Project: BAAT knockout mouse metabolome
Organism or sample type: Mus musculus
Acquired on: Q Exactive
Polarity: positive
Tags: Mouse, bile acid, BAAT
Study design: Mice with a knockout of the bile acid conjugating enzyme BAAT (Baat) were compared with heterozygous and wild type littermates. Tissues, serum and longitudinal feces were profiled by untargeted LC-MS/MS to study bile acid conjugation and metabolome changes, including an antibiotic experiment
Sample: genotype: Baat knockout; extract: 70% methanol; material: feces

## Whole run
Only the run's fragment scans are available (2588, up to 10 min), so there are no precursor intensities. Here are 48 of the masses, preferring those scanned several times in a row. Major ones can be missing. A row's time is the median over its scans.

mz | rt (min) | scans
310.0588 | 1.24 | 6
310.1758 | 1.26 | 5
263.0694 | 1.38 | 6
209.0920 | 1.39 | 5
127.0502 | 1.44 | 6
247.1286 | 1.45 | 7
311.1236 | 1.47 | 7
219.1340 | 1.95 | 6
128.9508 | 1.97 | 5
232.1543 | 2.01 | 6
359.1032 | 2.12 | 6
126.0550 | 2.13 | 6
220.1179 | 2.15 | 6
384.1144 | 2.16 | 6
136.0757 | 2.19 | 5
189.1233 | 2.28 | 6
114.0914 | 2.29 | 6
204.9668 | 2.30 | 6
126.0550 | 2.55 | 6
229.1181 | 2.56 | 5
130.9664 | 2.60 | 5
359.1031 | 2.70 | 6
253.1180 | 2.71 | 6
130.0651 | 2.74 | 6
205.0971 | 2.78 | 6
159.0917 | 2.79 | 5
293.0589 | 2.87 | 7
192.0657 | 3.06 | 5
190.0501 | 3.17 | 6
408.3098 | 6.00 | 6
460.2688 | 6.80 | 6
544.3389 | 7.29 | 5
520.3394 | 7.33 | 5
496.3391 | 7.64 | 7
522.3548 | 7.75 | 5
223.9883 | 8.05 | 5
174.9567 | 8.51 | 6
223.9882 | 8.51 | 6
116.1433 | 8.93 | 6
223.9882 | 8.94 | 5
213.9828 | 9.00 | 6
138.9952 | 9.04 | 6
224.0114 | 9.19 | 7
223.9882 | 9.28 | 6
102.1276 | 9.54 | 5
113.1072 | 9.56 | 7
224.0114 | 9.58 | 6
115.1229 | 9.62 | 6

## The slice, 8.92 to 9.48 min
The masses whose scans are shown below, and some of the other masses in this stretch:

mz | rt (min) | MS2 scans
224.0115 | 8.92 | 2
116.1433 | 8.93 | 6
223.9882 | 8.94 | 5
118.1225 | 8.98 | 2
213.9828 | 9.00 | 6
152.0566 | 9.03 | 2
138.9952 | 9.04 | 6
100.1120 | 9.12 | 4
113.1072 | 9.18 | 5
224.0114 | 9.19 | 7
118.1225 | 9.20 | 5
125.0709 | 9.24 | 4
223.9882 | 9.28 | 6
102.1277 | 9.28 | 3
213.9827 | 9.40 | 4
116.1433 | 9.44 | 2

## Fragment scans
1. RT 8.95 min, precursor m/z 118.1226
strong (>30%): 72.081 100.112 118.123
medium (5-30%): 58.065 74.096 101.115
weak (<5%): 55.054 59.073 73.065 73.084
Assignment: Likely formula C6H15NO ([M+H]+, ion C6H16NO+). (p = 0.99).
Chance of each structure for C6H15NO [M+H]+:
- N,N-Diethylethanolamine, CCN(CC)CCO, p=38%
- 3-(ethylamino)butan-2-ol, CCNC(C)C(C)O, p=7%
- something else, p=55%
Peak formulas, by exact mass:
- 55.054 C4H7+
- 58.065 C3H8N+
- 72.081 C4H10N+
- 73.065 C4H9O+
- 74.096 C4H12N+
- 100.112 C6H14N+
- 118.123 precursor

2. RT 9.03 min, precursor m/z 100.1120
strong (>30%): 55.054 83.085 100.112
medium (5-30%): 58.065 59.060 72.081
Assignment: The ion is C6H14N+. (p = 1.00). Likely class: Organonitrogen compounds. May be an in-source fragment.
Peak formulas, by exact mass:
- 55.054 C4H7+
- 58.065 C3H8N+
- 72.081 C4H10N+
- 83.085 C6H11+
- 100.112 precursor

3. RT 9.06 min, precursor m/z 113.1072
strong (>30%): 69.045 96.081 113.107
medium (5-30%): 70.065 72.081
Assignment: Likely formula C6H12N2 ([M+H]+, ion C6H13N2+). (p = 0.96).
Chance of each structure for C6H12N2 [M+H]+:
- 2,4,5-trimethyl-2,3-dihydro-1H-imidazole, CC1=C(C)NC(C)N1, p=6%
- 5,6-dimethyl-1,2,3,6-tetrahydropyrazine, CC1=NCCNC1C, p=6%
- something else, p=88%
Peak formulas, by exact mass:
- 69.045 C3H5N2+
- 70.065 C4H8N+
- 72.081 C4H10N+
- 96.081 C6H10N+
- 113.107 precursor

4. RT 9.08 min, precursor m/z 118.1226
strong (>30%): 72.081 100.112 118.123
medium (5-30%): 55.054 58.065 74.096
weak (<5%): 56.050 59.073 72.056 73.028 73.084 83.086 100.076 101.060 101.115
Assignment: Likely formula C6H15NO ([M+H]+, ion C6H16NO+). (p = 0.98).
Chance of each structure for C6H15NO [M+H]+:
- N,N-Diethylethanolamine, CCN(CC)CCO, p=37%
- 3-(ethylamino)butan-2-ol, CCNC(C)C(C)O, p=7%
- something else, p=56%
Peak formulas, by exact mass:
- 55.054 C4H7+
- 58.065 C3H8N+
- 72.081 C4H10N+
- 74.096 C4H12N+
- 83.086 C6H11+
- 100.112 C6H14N+
- 118.123 precursor

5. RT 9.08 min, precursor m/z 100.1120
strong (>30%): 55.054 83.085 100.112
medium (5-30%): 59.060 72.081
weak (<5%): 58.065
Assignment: The ion is C6H14N+. (p = 1.00). Likely class: Organonitrogen compounds. May be an in-source fragment.
Peak formulas, by exact mass:
- 55.054 C4H7+
- 58.065 C3H8N+
- 72.081 C4H10N+
- 83.085 C6H11+
- 100.112 precursor

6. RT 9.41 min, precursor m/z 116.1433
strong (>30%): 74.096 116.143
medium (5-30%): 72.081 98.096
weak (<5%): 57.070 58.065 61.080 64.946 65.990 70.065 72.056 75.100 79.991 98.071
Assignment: Likely formula C7H17N ([M+H]+, ion C7H18N+). (p = 0.95). Likely class: Organonitrogen compounds.
Chance of each structure for C7H17N [M+H]+:
- N,N-diethylpropan-2-amine, CCN(CC)C(C)C, p=10%
- CCCN(CC)CC, p=6%
- something else, p=84%
Peak formulas, by exact mass:
- 57.070 C4H9+
- 58.065 C3H8N+
- 72.081 C4H10N+
- 74.096 C4H12N+
- 116.143 precursor

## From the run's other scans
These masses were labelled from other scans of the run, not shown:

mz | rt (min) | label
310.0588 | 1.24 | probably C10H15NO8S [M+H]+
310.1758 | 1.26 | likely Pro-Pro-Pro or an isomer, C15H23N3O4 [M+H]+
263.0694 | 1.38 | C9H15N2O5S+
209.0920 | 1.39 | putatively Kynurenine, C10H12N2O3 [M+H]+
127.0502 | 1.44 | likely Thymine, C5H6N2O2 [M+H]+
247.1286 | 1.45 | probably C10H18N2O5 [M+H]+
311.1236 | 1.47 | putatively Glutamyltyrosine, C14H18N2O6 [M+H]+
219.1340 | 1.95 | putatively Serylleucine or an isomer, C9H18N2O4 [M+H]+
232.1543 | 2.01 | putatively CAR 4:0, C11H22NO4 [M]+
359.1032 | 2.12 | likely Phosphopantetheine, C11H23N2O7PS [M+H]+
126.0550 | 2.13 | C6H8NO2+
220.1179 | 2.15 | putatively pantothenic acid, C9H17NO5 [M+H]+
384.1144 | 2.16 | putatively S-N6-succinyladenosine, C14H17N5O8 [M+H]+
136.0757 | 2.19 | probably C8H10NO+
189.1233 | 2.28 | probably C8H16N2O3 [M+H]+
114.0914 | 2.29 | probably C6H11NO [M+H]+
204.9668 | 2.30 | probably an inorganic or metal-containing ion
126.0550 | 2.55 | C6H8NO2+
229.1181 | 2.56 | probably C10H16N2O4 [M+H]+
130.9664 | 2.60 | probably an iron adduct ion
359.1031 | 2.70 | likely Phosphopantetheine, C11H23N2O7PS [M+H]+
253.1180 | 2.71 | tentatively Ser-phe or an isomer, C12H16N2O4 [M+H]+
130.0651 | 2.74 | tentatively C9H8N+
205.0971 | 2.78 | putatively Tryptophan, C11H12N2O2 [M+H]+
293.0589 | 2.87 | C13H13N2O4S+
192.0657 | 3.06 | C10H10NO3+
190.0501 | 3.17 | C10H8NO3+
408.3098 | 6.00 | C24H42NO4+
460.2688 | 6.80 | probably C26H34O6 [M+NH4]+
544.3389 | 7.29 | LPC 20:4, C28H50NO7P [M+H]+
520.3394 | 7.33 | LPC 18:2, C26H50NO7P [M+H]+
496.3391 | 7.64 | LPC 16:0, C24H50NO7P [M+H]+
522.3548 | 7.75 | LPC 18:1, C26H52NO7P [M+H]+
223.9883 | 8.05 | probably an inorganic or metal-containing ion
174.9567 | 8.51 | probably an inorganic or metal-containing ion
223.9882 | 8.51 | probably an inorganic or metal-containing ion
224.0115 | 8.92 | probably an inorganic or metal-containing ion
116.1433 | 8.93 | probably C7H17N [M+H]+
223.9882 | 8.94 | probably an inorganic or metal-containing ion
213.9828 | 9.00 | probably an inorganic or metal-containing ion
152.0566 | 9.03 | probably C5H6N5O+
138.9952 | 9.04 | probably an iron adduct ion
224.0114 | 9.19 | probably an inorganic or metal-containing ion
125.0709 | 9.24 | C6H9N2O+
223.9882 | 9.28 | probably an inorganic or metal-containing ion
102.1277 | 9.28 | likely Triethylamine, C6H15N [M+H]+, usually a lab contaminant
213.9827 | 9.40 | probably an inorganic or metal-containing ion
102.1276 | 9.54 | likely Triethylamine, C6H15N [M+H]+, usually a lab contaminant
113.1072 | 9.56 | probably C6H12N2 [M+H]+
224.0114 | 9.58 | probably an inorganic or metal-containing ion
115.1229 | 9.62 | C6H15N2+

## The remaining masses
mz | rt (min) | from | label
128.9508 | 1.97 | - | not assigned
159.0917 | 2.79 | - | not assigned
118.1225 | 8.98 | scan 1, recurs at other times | probably C6H15NO [M+H]+ (perhaps background, or a peak's tail)
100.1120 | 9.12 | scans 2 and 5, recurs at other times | C6H14N+ (perhaps background, or a peak's tail)
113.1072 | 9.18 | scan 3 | probably C6H12N2 [M+H]+
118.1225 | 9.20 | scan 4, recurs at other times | probably C6H15NO [M+H]+ (perhaps background, or a peak's tail)
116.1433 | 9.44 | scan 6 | probably C7H17N [M+H]+